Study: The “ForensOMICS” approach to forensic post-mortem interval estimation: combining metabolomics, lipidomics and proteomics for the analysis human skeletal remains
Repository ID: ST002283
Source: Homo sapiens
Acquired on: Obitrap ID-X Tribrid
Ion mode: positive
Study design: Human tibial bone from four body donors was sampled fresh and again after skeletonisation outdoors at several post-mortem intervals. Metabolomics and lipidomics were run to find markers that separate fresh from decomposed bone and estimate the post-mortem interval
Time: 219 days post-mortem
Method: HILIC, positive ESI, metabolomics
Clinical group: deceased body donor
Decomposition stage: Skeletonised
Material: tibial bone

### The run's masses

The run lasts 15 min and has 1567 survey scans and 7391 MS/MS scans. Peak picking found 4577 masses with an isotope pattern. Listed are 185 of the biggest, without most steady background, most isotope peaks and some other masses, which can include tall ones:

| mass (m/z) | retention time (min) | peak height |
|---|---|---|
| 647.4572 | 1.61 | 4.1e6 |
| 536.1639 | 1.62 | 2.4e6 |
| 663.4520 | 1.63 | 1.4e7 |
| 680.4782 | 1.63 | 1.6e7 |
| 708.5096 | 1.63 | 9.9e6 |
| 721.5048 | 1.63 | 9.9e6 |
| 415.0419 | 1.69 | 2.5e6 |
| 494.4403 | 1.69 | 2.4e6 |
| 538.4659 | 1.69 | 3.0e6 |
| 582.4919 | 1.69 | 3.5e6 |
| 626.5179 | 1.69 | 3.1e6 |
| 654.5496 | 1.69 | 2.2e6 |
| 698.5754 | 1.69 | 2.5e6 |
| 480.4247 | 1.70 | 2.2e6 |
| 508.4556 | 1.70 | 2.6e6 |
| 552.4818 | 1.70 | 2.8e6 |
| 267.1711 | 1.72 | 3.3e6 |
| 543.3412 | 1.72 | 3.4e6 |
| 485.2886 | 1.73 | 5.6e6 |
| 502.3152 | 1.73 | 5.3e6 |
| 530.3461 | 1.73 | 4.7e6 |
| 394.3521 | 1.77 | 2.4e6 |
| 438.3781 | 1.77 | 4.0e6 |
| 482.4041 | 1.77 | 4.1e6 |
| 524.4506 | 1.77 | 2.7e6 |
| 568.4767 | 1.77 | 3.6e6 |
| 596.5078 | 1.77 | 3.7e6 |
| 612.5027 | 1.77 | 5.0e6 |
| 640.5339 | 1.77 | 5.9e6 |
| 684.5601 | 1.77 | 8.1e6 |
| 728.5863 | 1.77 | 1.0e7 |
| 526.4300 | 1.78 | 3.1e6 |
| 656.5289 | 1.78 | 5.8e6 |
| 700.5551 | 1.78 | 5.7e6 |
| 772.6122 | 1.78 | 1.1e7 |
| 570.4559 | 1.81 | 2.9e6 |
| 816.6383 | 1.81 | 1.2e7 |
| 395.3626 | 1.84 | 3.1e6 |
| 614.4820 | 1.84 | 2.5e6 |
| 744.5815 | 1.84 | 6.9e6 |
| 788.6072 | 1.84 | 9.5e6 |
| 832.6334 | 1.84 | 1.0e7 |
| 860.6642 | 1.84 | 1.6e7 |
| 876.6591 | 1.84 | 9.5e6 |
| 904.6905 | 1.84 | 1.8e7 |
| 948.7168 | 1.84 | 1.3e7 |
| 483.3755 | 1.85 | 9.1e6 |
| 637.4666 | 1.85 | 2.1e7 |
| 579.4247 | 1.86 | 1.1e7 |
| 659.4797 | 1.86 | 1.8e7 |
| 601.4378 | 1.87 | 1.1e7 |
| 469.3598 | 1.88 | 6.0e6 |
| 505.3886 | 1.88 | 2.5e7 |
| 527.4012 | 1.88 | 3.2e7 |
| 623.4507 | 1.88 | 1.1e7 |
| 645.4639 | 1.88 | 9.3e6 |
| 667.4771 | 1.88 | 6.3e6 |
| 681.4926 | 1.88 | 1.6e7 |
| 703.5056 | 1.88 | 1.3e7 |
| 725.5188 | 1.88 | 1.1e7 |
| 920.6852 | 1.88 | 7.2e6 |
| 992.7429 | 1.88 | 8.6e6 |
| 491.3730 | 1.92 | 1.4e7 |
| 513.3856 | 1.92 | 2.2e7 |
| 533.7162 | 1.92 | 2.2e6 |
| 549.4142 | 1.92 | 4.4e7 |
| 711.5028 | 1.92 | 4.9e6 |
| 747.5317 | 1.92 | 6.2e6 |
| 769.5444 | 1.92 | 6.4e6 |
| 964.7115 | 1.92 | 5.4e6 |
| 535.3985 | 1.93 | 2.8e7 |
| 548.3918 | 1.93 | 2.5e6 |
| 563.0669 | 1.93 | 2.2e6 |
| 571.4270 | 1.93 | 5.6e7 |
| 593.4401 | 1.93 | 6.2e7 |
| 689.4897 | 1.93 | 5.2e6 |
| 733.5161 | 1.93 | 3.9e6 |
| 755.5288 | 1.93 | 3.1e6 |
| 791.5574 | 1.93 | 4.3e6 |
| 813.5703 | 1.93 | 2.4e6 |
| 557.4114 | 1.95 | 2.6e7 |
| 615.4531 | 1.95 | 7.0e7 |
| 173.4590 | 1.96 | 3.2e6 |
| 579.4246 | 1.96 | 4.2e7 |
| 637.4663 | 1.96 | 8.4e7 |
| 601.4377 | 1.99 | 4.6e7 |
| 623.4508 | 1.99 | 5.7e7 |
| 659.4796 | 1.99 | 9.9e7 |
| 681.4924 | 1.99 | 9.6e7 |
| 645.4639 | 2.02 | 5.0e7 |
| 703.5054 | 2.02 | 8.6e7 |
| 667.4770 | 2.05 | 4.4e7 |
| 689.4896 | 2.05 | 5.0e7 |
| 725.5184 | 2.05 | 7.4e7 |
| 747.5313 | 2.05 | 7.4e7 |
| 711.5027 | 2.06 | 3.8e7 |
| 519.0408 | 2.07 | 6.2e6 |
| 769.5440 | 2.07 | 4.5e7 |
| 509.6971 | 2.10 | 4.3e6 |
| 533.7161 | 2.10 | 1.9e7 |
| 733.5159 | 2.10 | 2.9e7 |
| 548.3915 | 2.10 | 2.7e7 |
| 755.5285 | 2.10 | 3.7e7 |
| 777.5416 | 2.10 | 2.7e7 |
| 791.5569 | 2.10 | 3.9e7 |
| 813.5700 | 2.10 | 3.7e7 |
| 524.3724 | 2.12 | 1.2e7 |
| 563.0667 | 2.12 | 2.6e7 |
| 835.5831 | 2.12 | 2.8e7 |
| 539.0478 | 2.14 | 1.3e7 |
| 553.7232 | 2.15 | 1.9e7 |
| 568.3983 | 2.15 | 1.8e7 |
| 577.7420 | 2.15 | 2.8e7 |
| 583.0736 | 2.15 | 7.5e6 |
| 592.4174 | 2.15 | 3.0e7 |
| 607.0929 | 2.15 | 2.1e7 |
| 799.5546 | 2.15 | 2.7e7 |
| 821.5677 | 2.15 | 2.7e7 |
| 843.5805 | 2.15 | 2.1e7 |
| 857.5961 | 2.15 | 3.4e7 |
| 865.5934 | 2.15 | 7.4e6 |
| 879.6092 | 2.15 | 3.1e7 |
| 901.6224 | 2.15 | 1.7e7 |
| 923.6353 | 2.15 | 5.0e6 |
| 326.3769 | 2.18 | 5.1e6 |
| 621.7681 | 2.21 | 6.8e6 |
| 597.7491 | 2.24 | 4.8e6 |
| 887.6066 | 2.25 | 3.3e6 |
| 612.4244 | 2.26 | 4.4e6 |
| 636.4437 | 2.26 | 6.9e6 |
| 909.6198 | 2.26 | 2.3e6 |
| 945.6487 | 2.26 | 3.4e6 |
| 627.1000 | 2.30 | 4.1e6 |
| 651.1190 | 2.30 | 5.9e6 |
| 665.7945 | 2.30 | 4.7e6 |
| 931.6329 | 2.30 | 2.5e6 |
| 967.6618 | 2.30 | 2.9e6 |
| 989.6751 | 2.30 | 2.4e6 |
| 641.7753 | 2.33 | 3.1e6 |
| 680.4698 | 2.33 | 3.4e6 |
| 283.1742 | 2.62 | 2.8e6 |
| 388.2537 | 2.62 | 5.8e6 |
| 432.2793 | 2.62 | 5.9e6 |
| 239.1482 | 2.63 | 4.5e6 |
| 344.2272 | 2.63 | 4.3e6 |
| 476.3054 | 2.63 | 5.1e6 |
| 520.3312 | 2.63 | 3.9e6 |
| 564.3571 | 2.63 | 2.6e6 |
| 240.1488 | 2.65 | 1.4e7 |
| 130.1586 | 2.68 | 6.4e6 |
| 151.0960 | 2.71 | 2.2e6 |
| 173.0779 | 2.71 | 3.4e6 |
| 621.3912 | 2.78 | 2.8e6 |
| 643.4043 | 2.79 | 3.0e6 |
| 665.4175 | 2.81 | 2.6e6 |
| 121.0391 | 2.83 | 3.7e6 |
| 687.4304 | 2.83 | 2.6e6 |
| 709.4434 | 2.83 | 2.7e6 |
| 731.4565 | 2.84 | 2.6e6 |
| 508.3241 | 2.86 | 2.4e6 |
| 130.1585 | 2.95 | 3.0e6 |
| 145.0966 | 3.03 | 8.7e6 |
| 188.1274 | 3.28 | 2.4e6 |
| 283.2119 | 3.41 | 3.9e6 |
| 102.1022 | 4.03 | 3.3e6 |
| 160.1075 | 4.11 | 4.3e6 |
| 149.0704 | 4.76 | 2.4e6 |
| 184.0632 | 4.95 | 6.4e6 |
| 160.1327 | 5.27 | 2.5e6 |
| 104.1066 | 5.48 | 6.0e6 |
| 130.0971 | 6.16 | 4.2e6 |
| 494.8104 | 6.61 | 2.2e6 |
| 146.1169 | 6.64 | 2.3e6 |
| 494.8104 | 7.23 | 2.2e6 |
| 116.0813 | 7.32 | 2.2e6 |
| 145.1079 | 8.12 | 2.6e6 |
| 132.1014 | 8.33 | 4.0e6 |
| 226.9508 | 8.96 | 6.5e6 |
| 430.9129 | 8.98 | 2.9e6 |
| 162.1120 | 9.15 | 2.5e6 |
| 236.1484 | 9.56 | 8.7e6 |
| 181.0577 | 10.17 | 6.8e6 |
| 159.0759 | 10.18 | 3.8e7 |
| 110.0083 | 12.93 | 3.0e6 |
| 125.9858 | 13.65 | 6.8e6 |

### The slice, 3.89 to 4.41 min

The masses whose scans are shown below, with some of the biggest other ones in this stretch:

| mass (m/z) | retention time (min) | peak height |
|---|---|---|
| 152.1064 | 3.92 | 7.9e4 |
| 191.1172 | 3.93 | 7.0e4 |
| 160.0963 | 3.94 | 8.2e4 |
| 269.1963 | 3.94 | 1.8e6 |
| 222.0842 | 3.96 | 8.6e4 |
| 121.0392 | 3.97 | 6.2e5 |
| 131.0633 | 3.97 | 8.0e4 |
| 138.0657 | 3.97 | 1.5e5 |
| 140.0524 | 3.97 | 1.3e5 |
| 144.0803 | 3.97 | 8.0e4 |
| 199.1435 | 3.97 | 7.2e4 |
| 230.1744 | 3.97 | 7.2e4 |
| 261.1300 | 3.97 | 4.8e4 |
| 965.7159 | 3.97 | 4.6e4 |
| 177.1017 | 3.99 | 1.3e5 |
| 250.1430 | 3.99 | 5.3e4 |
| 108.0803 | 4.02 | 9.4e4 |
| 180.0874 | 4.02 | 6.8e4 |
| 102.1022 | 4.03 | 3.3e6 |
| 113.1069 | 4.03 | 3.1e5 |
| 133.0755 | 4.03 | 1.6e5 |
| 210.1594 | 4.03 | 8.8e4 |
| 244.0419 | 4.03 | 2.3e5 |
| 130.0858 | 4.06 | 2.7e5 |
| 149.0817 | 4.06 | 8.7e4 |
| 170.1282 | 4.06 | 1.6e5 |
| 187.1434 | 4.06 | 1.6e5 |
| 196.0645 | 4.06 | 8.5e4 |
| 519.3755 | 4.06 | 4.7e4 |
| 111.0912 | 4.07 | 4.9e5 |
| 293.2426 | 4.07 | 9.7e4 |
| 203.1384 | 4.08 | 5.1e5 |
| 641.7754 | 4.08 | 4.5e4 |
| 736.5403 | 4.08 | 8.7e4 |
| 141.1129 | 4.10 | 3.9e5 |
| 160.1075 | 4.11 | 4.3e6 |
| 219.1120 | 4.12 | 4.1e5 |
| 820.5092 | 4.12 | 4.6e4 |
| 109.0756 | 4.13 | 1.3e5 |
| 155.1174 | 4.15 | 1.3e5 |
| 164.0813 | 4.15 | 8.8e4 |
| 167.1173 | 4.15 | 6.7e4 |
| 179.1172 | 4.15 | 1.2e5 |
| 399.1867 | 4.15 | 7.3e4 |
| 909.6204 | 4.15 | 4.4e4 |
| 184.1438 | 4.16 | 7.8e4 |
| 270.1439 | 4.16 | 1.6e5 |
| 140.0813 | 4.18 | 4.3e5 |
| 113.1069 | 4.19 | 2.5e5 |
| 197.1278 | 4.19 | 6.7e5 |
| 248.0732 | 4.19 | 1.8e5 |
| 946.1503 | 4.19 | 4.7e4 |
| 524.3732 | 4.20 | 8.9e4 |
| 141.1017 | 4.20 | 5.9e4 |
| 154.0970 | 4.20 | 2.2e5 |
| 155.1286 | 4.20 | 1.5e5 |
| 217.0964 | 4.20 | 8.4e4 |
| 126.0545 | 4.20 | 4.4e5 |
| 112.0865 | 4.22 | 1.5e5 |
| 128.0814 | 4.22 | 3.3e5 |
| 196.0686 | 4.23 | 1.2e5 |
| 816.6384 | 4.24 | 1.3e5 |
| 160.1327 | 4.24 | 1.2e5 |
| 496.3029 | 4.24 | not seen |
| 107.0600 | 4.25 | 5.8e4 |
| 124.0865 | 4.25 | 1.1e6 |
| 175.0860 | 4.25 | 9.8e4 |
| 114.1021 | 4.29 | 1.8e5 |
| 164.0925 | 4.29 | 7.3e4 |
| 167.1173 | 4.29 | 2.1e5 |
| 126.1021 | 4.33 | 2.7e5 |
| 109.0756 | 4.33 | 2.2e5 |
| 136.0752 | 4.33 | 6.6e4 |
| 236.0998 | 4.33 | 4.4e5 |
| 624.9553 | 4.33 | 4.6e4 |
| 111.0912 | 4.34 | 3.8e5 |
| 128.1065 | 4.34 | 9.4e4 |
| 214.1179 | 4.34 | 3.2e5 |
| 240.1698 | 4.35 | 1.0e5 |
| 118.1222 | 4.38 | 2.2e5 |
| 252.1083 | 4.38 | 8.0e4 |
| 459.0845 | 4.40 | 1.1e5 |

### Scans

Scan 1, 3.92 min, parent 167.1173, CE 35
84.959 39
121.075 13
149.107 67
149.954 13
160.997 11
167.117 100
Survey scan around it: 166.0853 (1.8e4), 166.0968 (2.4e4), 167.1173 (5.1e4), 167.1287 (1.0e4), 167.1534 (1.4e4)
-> Ion C9H15N2O+, likely [M+H]+ of C9H14N2O; structure open.
Candidates for C9H14N2O [M+H]+, with the chance of each:
- CCCc1nc(CO)cnc1C (in silico), p=0.07
- Cc1cc(C(C)(C)O)ncc1N (in silico), p=0.03
- CCc1cnc(C(C)O)c(C)n1 (in silico), p=0.03
- other, p=0.87
Peak assignments:
- m/z 167.117 precursor
- m/z 149.107 C9H13N2+ (H2O lost)
- m/z 121.075 C7H9N2+ (C2H6O lost)

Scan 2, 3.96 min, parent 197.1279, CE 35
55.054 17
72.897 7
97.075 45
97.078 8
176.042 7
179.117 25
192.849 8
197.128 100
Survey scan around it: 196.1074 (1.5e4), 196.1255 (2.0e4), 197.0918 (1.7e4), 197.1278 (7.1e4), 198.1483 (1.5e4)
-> Ion C10H17N2O2+, likely [M+H]+ of C10H16N2O2; structure open.
Peak assignments:
- m/z 197.128 precursor
- m/z 179.117 C10H15N2O+ (H2O lost)
- m/z 97.075 C5H9N2+
- m/z 55.054 C4H7+

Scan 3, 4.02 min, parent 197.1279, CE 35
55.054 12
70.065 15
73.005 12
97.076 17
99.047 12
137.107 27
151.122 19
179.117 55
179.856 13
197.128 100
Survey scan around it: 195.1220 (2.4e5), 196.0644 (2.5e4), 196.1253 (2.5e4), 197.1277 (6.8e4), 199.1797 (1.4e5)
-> Ion formula C10H17N2O2+; adduct and structure open.
Peak assignments:
- m/z 197.128 precursor
- m/z 179.117 C10H15N2O+ (H2O lost)
- m/z 151.122 C9H15N2+ (CH2O2 lost)
- m/z 137.107 C8H13N2+ (C2H4O2 lost)
- m/z 97.076 C5H9N2+
- m/z 70.065 C4H8N+
- m/z 55.054 C4H7+

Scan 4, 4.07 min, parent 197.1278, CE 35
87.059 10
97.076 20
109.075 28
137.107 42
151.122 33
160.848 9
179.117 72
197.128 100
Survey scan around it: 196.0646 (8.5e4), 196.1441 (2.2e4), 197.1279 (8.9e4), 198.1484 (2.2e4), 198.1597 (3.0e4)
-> Ion C10H17N2O2+, likely [M+H]+ of C10H16N2O2; structure open.
Peak assignments:
- m/z 197.128 precursor
- m/z 179.117 C10H15N2O+ (H2O lost)
- m/z 151.122 C9H15N2+ (CH2O2 lost)
- m/z 137.107 C8H13N2+ (C2H4O2 lost)
- m/z 109.075 C6H9N2+ (C4H8O2 lost)
- m/z 97.076 C5H9N2+

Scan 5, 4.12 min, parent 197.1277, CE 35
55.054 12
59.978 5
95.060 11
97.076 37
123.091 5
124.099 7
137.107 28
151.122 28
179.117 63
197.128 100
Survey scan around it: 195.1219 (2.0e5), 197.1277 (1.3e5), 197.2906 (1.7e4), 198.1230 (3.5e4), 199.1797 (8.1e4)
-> Ion C10H17N2O2+, likely [M+H]+ of C10H16N2O2; structure open.
Peak assignments:
- m/z 197.128 precursor
- m/z 179.117 C10H15N2O+ (H2O lost)
- m/z 151.122 C9H15N2+ (CH2O2 lost)
- m/z 137.107 C8H13N2+ (C2H4O2 lost)
- m/z 123.091 C7H11N2+ (C3H6O2 lost)
- m/z 97.076 C5H9N2+
- m/z 95.060 C5H7N2+
- m/z 55.054 C4H7+

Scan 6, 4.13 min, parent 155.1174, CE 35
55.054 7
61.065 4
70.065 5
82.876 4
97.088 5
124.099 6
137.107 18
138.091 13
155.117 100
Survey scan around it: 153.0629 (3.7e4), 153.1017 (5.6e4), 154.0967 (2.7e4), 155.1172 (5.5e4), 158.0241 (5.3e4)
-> Ion C8H15N2O+, likely [M+H]+ of C8H14N2O; structure open.
Peak assignments:
- m/z 155.117 precursor
- m/z 138.091 C8H12NO+ (NH3 lost)
- m/z 137.107 C8H13N2+ (H2O lost)
- m/z 70.065 C4H8N+ (C4H7NO lost)
- m/z 61.065 C3H9O+ (C5H6N2 lost)
- m/z 55.054 C4H7+

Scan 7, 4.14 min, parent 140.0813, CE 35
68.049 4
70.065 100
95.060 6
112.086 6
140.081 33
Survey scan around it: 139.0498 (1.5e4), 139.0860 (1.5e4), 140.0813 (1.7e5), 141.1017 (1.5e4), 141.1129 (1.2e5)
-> Ion C6H10N3O+, likely [M+H]+ of C6H9N3O; structure open.
Peak assignments:
- m/z 140.081 precursor
- m/z 112.086 C5H10N3+ (CO lost)
- m/z 95.060 C5H7N2+ (CH3NO lost)
- m/z 70.065 C4H8N+ (C2H2N2O lost)
- m/z 68.049 C4H6N+ (C2H4N2O lost)

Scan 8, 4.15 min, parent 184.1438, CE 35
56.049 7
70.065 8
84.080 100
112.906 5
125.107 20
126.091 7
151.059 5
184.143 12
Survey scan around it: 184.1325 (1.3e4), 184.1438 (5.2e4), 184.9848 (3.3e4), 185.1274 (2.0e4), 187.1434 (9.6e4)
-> Ion formula probably C9H18N3O+.
Peak assignments:
- m/z 184.143 precursor
- m/z 126.091 C7H12NO+ (C2H6N2 lost)
- m/z 125.107 C7H13N2+ (C2H5NO lost)
- m/z 84.080 C5H10N+
- m/z 70.065 C4H8N+
- m/z 56.049 C3H6N+

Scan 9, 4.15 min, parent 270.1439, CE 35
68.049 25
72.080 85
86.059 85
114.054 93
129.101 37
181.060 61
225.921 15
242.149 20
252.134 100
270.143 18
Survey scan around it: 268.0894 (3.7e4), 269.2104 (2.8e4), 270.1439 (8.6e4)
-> Ion C12H20N3O4+, likely [M+H]+ of C12H19N3O4; structure open. Likely class: Carboxylic acids and derivatives.
Peak assignments:
- m/z 270.143 precursor
- m/z 252.134 C12H18N3O3+ (H2O lost)
- m/z 242.149 C11H20N3O3+ (CO lost)
- m/z 181.060 C8H9N2O3+ (C4H11NO lost)
- m/z 129.101 C6H13N2O+
- m/z 114.054 C5H8NO2+
- m/z 86.059 C4H8NO+
- m/z 72.080 C4H10N+
- m/z 68.049 C4H6N+

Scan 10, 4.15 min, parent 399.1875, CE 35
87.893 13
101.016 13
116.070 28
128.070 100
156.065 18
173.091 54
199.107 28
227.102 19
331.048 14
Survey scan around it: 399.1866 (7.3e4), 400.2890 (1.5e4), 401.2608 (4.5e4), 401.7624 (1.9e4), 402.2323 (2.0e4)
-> Ion C17H27N4O7+, likely [M+H]+ of C17H26N4O7; structure open. Likely class: Polypeptides.
Peak assignments:
- m/z 227.102 C10H15N2O4+
- m/z 199.107 C9H15N2O3+
- m/z 173.091 C7H13N2O3+
- m/z 156.065 C7H10NO3+
- m/z 128.070 C6H10NO2+
- m/z 116.070 C5H10NO2+

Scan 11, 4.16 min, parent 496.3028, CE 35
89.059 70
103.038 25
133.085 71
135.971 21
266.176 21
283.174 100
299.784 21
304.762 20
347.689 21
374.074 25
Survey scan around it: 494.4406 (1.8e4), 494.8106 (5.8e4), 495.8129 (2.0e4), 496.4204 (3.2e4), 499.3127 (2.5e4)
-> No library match. Formula candidates: C23H47NO8P+, score 0.10.

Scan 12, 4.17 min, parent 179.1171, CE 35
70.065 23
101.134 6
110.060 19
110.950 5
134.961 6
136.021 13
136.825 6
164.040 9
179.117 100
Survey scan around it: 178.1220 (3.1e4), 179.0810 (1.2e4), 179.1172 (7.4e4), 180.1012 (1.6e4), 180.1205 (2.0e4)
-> Ion formula probably C10H15N2O+.

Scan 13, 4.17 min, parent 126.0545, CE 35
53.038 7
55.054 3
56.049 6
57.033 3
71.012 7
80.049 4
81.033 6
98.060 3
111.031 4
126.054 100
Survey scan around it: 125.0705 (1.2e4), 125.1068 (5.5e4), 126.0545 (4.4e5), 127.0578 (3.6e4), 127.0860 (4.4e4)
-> Ion C6H8NO2+, likely [M+H]+ of C6H7NO2; structure open.
Candidates for C6H7NO2 [M+H]+, with the chance of each:
- 2-methyl-4H-1,4-oxazepin-5-one, CC1=CNC(=O)C=CO1, p=0.06
- Cc1occc(=O)c1N (in silico), p=0.04
- Cc1c(N)occc1=O (in silico), p=0.03
- other, p=0.87
Peak assignments:
- m/z 126.054 precursor
- m/z 111.031 C5H5NO2+•
- m/z 98.060 C5H8NO+ (CO lost)
- m/z 81.033 C5H5O+ (CH3NO lost)
- m/z 80.049 C5H6N+ (CH2O2 lost)
- m/z 71.012 C3H3O2+ (C3H5N lost)
- m/z 57.033 C3H5O+ (C3H3NO lost)
- m/z 56.049 C3H6N+ (C3H2O2 lost)
- m/z 55.054 C4H7+ (C2HNO2 lost)
- m/z 53.038 C4H5+ (C2H3NO2 lost)

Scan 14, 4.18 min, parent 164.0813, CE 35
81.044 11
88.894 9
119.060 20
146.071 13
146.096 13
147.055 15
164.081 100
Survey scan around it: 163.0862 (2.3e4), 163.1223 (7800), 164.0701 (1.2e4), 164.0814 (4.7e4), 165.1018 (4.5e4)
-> Ion C8H10N3O+, likely [M+H]+ of C8H9N3O; structure open.
Peak assignments:
- m/z 164.081 precursor
- m/z 147.055 C8H7N2O+ (NH3 lost)
- m/z 146.071 C8H8N3+ (H2O lost)
- m/z 119.060 C7H7N2+ (CH3NO lost)
- m/z 81.044 C4H5N2+ (C4H5NO lost)

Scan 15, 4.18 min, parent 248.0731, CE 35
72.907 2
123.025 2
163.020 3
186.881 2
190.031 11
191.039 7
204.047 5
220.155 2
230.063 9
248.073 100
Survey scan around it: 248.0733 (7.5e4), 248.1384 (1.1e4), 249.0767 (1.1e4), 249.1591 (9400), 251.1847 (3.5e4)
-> Ion formula probably C13H14NO2S+.
Peak assignments:
- m/z 248.073 precursor
- m/z 230.063 C13H12NOS+ (H2O lost)
- m/z 204.047 C11H10NOS+ (C2H4O lost)
- m/z 191.039 C10H9NOS+•
- m/z 190.031 C10H8NOS+ (C3H6O lost)
- m/z 163.020 C9H7OS+ (C4H7NO lost)
- m/z 123.025 C7H7S+

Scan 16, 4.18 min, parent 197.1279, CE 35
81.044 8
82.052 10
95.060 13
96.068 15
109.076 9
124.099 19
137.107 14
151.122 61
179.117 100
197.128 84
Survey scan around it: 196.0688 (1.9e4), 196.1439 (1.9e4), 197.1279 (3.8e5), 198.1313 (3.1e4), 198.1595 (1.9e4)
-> Ion C10H17N2O2+, likely [M+H]+ of C10H16N2O2; structure open.
Candidates for C10H16N2O2 [M+H]+, with the chance of each:
- 7-(1H-imidazol-2-yl)heptanoic acid, O=C(O)CCCCCCc1ncc[nH]1, p=0.15
- 7-(1H-imidazol-5-yl)heptanoic acid, O=C(O)CCCCCCc1cnc[nH]1, p=0.08
- other, p=0.77
Peak assignments:
- m/z 197.128 precursor
- m/z 179.117 C10H15N2O+ (H2O lost)
- m/z 151.122 C9H15N2+ (CH2O2 lost)
- m/z 137.107 C8H13N2+ (C2H4O2 lost)
- m/z 109.076 C6H9N2+ (C4H8O2 lost)
- m/z 95.060 C5H7N2+
- m/z 81.044 C4H5N2+

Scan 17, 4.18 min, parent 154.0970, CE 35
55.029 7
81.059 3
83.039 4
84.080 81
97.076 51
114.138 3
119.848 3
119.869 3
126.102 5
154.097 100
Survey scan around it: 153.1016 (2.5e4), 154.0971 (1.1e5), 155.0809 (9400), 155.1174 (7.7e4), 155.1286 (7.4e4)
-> Ion formula C7H12N3O+; adduct and structure open.
Peak assignments:
- m/z 154.097 precursor
- m/z 126.102 C6H12N3+ (CO lost)
- m/z 97.076 C5H9N2+ (C2H3NO lost)
- m/z 84.080 C5H10N+ (C2H2N2O lost)
- m/z 55.029 C2H3N2+ (C5H9NO lost)

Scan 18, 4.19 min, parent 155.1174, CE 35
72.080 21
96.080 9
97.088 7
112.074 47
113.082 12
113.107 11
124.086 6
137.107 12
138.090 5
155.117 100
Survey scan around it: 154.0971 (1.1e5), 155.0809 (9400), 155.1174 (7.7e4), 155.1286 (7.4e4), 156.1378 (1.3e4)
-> Ion C8H15N2O+, likely [M+H]+ of C8H14N2O; structure open. The spectrum may be mixed.
Peak assignments:
- m/z 155.117 precursor
- m/z 138.090 C8H12NO+ (NH3 lost)
- m/z 137.107 C8H13N2+ (H2O lost)
- m/z 113.107 C6H13N2+ (C2H2O lost)
- m/z 96.080 C6H10N+ (C2H5NO lost)
- m/z 72.080 C4H10N+ (C4H5NO lost)

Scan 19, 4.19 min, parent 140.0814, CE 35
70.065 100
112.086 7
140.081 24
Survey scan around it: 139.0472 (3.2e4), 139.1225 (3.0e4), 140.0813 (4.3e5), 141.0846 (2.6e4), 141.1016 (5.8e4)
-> Ion formula C6H10N3O+; adduct and structure open.
Peak assignments:
- m/z 140.081 precursor
- m/z 112.086 C5H10N3+ (CO lost)
- m/z 70.065 C4H8N+ (C2H2N2O lost)

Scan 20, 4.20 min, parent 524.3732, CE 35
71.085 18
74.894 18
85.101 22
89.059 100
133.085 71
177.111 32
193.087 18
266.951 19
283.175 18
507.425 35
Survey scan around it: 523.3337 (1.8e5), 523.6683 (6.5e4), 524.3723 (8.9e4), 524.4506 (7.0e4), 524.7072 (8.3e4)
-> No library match. Formula: undetermined. The spectrum may be mixed.

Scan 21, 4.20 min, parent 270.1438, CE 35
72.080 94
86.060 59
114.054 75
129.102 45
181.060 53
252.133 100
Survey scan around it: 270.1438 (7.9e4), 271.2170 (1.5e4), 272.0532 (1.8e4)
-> Ion C12H20N3O4+, likely [M+H]+ of C12H19N3O4; structure open. Likely class: Carboxylic acids and derivatives.
Peak assignments:
- m/z 252.133 C12H18N3O3+ (H2O lost)
- m/z 181.060 C8H9N2O3+ (C4H11NO lost)
- m/z 129.102 C6H13N2O+
- m/z 114.054 C5H8NO2+
- m/z 86.060 C4H8NO+
- m/z 72.080 C4H10N+

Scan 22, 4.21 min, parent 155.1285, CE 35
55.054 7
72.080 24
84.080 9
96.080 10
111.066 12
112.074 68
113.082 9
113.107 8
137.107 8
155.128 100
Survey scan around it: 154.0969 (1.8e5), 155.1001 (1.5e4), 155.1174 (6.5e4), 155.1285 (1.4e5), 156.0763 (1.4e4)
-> Ion C7H15N4+, likely [M+H]+ of C7H14N4; structure open. Likely class: Azoles.
Peak assignments:
- m/z 155.128 precursor
- m/z 113.107 C6H13N2+ (CH2N2 lost)
- m/z 113.082 C4H9N4+ (C3H6 lost)
- m/z 111.066 C4H7N4+ (C3H8 lost)
- m/z 96.080 C6H10N+ (CH5N3 lost)
- m/z 84.080 C5H10N+ (C2H5N3 lost)
- m/z 72.080 C4H10N+ (C3H5N3 lost)
- m/z 55.054 C4H7+

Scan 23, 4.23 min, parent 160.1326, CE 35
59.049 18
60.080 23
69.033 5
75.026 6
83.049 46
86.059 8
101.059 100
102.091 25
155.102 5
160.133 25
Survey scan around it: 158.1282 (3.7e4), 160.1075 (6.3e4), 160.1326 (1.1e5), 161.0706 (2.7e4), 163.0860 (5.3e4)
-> Ion formula C8H18NO2+; adduct and structure open.
Peak assignments:
- m/z 160.133 precursor
- m/z 102.091 C5H12NO+ (C3H6O lost)
- m/z 101.059 C5H9O2+ (C3H9N lost)
- m/z 86.059 C4H8NO+ (C4H10O lost)
- m/z 83.049 C5H7O+
- m/z 69.033 C4H5O+
- m/z 60.080 C3H10N+
- m/z 59.049 C3H7O+

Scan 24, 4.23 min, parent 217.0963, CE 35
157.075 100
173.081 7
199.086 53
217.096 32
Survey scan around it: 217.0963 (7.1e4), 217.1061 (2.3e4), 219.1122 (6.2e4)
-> Ion C12H13N2O2+, likely [M+H]+ of C12H12N2O2; structure open.
Candidates for C12H12N2O2 [M+H]+, with the chance of each:
- 3-(1-phenylpyrazol-4-yl)propanoic acid, O=C(O)CCc1cnn(-c2ccccc2)c1, p=0.17
- other, p=0.83
Peak assignments:
- m/z 217.096 precursor
- m/z 199.086 C12H11N2O+ (H2O lost)
- m/z 157.075 C10H9N2+ (C2H4O2 lost)

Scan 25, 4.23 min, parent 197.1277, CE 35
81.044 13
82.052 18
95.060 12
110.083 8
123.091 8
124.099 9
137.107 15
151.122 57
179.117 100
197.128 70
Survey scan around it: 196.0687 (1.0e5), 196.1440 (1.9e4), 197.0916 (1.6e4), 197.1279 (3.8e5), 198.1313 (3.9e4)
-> Ion C10H17N2O2+, likely [M+H]+ of C10H16N2O2; structure open.
Candidates for C10H16N2O2 [M+H]+, with the chance of each:
- 7-(1H-imidazol-2-yl)heptanoic acid, O=C(O)CCCCCCc1ncc[nH]1, p=0.15
- 7-(1H-imidazol-5-yl)heptanoic acid, O=C(O)CCCCCCc1cnc[nH]1, p=0.08
- other, p=0.77
Peak assignments:
- m/z 197.128 precursor
- m/z 179.117 C10H15N2O+ (H2O lost)
- m/z 151.122 C9H15N2+ (CH2O2 lost)
- m/z 137.107 C8H13N2+ (C2H4O2 lost)
- m/z 123.091 C7H11N2+ (C3H6O2 lost)
- m/z 95.060 C5H7N2+
- m/z 81.044 C4H5N2+

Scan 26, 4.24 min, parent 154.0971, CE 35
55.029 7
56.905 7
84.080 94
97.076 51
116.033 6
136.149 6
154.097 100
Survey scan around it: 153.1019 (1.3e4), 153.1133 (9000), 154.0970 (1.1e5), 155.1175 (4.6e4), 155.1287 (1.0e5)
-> Ion formula C7H12N3O+; adduct and structure open.
Peak assignments:
- m/z 154.097 precursor
- m/z 97.076 C5H9N2+ (C2H3NO lost)
- m/z 84.080 C5H10N+ (C2H2N2O lost)
- m/z 55.029 C2H3N2+ (C5H9NO lost)

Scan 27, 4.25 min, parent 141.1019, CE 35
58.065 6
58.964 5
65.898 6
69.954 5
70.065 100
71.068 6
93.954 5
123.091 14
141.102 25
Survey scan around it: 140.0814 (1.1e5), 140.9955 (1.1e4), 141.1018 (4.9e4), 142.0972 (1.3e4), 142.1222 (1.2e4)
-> Ion formula C7H13N2O+; adduct and structure open.
Peak assignments:
- m/z 141.102 precursor
- m/z 123.091 C7H11N2+ (H2O lost)
- m/z 70.065 C4H8N+ (C3H5NO lost)
- m/z 58.065 C3H8N+ (C4H5NO lost)

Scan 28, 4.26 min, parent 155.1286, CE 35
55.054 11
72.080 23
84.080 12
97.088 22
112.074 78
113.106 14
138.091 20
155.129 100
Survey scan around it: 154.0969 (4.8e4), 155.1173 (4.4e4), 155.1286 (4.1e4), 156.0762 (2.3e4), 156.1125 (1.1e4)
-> Ion formula C7H15N4+; adduct and structure open.
Candidates for C7H14N4 [M+H]+, with the chance of each:
- 2-methyl-5-(2-methylpropyl)-1,2,4-triazol-3-amine, CC(C)Cc1nc(N)n(C)n1, p=0.11
- other, p=0.89
Peak assignments:
- m/z 155.129 precursor
- m/z 113.106 C6H13N2+ (CH2N2 lost)
- m/z 84.080 C5H10N+ (C2H5N3 lost)
- m/z 72.080 C4H10N+ (C3H5N3 lost)
- m/z 55.054 C4H7+

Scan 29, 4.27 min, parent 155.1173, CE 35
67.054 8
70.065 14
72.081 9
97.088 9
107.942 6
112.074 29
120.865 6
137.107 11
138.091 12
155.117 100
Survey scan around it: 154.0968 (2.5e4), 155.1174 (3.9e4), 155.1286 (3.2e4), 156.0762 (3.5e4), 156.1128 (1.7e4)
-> Ion formula C8H15N2O+; adduct and structure open. The spectrum may be mixed.
Candidates for C8H14N2O [M+H]+, with the chance of each:
- C1CC2OC2C2(C1)NCCN2 (in silico), p=0.07
- 1,2,4,6-tetramethyl-2,5-diazabicyclo[2.2.0]hexan-3-one, CC1NC2(C)C(=O)N(C)C12C, p=0.06
- Loline, CNC1C2CN3CCC(O2)C13, p=0.04
- other, p=0.83
Peak assignments:
- m/z 155.117 precursor
- m/z 138.091 C8H12NO+ (NH3 lost)
- m/z 137.107 C8H13N2+ (H2O lost)
- m/z 72.081 C4H10N+ (C4H5NO lost)
- m/z 70.065 C4H8N+ (C4H7NO lost)
- m/z 67.054 C5H7+ (C3H8N2O lost)

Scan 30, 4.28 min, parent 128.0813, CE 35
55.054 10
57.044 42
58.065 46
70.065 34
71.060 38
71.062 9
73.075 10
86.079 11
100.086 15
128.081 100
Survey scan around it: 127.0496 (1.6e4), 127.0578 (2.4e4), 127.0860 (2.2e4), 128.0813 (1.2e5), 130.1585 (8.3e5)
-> Ion formula probably C5H10N3O+.
Peak assignments:
- m/z 128.081 precursor
- m/z 100.086 C4H10N3+ (CO lost)
- m/z 73.075 C3H9N2+ (C2HNO lost)
- m/z 71.060 C3H7N2+ (C2H3NO lost)
- m/z 70.065 C4H8N+ (CH2N2O lost)
- m/z 58.065 C3H8N+ (C2H2N2O lost)
- m/z 57.044 C2H5N2+ (C3H5NO lost)
- m/z 55.054 C4H7+ (CH3N3O lost)

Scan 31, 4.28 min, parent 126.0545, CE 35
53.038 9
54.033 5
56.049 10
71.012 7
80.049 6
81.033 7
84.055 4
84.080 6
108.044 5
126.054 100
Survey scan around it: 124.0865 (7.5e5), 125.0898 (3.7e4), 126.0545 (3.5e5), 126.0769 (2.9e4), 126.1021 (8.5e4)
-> Ion C6H8NO2+, likely [M+H]+ of C6H7NO2; structure open.
Candidates for C6H7NO2 [M+H]+, with the chance of each:
- 2-methyl-4H-1,4-oxazepin-5-one, CC1=CNC(=O)C=CO1, p=0.06
- Cc1occc(=O)c1N (in silico), p=0.04
- Cc1c(N)occc1=O (in silico), p=0.03
- other, p=0.87
Peak assignments:
- m/z 126.054 precursor
- m/z 108.044 C6H6NO+ (H2O lost)
- m/z 81.033 C5H5O+ (CH3NO lost)
- m/z 80.049 C5H6N+ (CH2O2 lost)
- m/z 71.012 C3H3O2+ (C3H5N lost)
- m/z 56.049 C3H6N+ (C3H2O2 lost)
- m/z 54.033 C3H4N+ (C3H4O2 lost)
- m/z 53.038 C4H5+ (C2H3NO2 lost)

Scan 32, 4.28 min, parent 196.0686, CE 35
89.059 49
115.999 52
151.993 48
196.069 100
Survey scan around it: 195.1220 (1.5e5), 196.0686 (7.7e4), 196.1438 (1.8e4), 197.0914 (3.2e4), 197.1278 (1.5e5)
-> Ion formula probably C6H11N3NaO3+. This ion alone may not settle the call.

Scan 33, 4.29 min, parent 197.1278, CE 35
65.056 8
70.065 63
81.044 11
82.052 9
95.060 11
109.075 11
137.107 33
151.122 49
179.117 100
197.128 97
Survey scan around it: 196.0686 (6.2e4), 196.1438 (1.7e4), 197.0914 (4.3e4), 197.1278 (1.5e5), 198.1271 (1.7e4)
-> Ion C10H17N2O2+, likely [M+H]+ of C10H16N2O2; structure open.
Candidates for C10H16N2O2 [M+H]+, with the chance of each:
- 3-(2-butyl-1H-imidazol-5-yl)propanoic acid, CCCCc1ncc(CCC(=O)O)[nH]1, p=0.21
- other, p=0.79
Peak assignments:
- m/z 197.128 precursor
- m/z 179.117 C10H15N2O+ (H2O lost)
- m/z 151.122 C9H15N2+ (CH2O2 lost)
- m/z 137.107 C8H13N2+ (C2H4O2 lost)
- m/z 109.075 C6H9N2+ (C4H8O2 lost)
- m/z 95.060 C5H7N2+
- m/z 81.044 C4H5N2+
- m/z 70.065 C4H8N+

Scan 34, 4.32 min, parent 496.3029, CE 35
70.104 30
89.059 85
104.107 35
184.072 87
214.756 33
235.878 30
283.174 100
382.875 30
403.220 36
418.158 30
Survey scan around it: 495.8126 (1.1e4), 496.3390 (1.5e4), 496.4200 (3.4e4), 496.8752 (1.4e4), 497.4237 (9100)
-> Ion formula probably C23H47NO8P+. This scan alone may not settle the call.

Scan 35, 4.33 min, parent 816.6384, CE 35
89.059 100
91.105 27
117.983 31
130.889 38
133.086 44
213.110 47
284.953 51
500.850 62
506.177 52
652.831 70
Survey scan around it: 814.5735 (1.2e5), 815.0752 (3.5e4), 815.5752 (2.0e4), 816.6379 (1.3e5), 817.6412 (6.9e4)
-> Ion formula probably C42H90NO13+. Some main peaks are unassigned, so the spectrum may be mixed.

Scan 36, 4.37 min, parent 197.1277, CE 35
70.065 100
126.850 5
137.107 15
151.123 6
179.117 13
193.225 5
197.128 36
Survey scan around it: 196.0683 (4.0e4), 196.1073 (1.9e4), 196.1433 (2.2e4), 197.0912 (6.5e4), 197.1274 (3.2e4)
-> Ion C10H17N2O2+, likely [M+H]+ of C10H16N2O2; structure open. The spectrum may be mixed.
Peak assignments:
- m/z 197.128 precursor
- m/z 179.117 C10H15N2O+ (H2O lost)
- m/z 151.123 C9H15N2+ (CH2O2 lost)
- m/z 137.107 C8H13N2+ (C2H4O2 lost)
- m/z 70.065 C4H8N+

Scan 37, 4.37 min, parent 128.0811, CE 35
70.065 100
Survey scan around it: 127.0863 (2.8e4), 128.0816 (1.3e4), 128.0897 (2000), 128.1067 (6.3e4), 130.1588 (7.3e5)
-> Ion C5H10N3O+, likely [M+H]+ of C5H9N3O; structure open. The spectrum may be mixed.
Candidates for C5H9N3O [M+H]+, with the chance of each:
- 2-imino-1,5-dimethylimidazolidin-4-one, CC1C(=O)NC(=N)N1C, p=0.15
- other, p=0.85
Peak assignments:
- m/z 70.065 C4H8N+ (CH2N2O lost)

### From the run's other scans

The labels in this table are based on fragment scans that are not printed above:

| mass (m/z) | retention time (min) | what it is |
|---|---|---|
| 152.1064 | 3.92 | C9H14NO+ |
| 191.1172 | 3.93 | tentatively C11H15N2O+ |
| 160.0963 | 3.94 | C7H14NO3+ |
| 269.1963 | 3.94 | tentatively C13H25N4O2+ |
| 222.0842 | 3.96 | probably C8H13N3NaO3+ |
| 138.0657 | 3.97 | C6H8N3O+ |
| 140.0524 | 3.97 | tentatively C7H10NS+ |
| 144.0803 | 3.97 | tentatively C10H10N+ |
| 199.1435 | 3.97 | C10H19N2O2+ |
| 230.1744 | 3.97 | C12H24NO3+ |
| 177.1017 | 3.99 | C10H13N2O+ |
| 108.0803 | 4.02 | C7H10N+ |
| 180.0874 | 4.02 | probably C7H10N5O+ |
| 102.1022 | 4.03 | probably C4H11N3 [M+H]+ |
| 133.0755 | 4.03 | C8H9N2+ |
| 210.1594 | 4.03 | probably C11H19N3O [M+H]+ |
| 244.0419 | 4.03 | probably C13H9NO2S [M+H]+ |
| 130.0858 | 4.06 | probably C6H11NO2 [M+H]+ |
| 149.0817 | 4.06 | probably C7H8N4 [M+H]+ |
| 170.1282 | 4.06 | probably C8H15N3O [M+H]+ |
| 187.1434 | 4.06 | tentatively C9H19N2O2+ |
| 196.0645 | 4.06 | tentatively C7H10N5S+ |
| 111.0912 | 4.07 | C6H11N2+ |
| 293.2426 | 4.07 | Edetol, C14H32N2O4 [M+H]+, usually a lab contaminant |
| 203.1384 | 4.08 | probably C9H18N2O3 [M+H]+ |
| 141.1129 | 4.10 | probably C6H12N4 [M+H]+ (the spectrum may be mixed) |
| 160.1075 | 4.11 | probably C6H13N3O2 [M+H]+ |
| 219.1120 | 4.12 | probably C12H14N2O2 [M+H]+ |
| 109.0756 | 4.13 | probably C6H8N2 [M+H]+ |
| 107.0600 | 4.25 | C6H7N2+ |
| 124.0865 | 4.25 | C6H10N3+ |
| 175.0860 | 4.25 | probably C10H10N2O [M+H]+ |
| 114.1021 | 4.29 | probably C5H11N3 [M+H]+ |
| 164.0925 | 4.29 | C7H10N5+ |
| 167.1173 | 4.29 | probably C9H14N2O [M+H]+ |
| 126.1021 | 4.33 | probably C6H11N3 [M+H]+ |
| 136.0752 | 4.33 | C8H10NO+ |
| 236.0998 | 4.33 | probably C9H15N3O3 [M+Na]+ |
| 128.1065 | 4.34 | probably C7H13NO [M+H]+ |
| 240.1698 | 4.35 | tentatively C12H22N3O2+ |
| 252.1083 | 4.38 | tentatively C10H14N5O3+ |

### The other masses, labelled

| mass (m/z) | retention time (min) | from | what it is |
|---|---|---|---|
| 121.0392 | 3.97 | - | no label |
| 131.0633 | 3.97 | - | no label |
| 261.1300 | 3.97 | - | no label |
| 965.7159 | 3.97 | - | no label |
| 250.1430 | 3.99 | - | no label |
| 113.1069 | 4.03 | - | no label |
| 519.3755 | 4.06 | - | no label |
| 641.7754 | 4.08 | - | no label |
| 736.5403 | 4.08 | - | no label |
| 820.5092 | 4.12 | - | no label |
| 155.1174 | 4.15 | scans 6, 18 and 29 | probably C8H14N2O [M+H]+ |
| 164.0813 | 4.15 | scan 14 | probably C8H9N3O [M+H]+ |
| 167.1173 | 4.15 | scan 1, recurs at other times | probably C9H14N2O [M+H]+ (perhaps background, or a peak's tail) |
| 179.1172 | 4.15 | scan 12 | tentatively C10H15N2O+ |
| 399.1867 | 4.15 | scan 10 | probably C17H26N4O7 [M+H]+ |
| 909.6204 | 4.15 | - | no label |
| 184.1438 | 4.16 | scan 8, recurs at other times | tentatively C9H18N3O+ (perhaps background, or a peak's tail) |
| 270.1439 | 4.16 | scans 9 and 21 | probably C12H19N3O4 [M+H]+ |
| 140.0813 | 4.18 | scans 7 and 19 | probably C6H9N3O [M+H]+ |
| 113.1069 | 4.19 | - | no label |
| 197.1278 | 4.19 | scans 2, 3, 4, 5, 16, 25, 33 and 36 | probably C10H16N2O2 [M+H]+ |
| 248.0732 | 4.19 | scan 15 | tentatively C13H14NO2S+ |
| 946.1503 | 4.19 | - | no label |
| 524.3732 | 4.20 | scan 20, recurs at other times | no label (perhaps background, or a peak's tail) |
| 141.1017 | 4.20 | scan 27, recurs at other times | C7H13N2O+ (perhaps background, or a peak's tail) |
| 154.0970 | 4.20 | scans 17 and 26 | C7H12N3O+ |
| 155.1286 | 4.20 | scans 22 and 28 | probably C7H14N4 [M+H]+ |
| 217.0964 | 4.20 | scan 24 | probably C12H12N2O2 [M+H]+ |
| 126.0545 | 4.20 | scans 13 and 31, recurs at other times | probably C6H7NO2 [M+H]+ (perhaps background, or a peak's tail) |
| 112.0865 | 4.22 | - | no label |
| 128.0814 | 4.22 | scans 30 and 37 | probably C5H9N3O [M+H]+ (the spectrum may be mixed) |
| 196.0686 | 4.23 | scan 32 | tentatively C6H11N3NaO3+ |
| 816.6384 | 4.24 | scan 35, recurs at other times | tentatively C42H90NO13+ (the spectrum may be mixed) (perhaps background, or a peak's tail) |
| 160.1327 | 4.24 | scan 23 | C8H18NO2+ |
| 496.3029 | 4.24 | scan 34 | tentatively C23H47NO8P+ (not in the survey scan, so doubtful) |
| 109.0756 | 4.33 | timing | probably [M+H-NH3]+ of the molecule that gives 126.1021 (C6H11N3) |
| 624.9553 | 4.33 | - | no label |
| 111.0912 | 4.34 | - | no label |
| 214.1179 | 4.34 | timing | probably [M+H]+ of the molecule that gives 236.0998 (C9H15N3O3) |
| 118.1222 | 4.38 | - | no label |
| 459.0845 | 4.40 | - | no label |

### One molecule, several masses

- At 4.33 min, 2 masses probably come from one molecule, C6H11N3: 126.1021 [M+H]+ and 109.0756 [M+H-NH3]+.
- At 4.33 min, 2 masses probably come from one molecule, C9H15N3O3: 236.0998 [M+Na]+ and 214.1179 [M+H]+.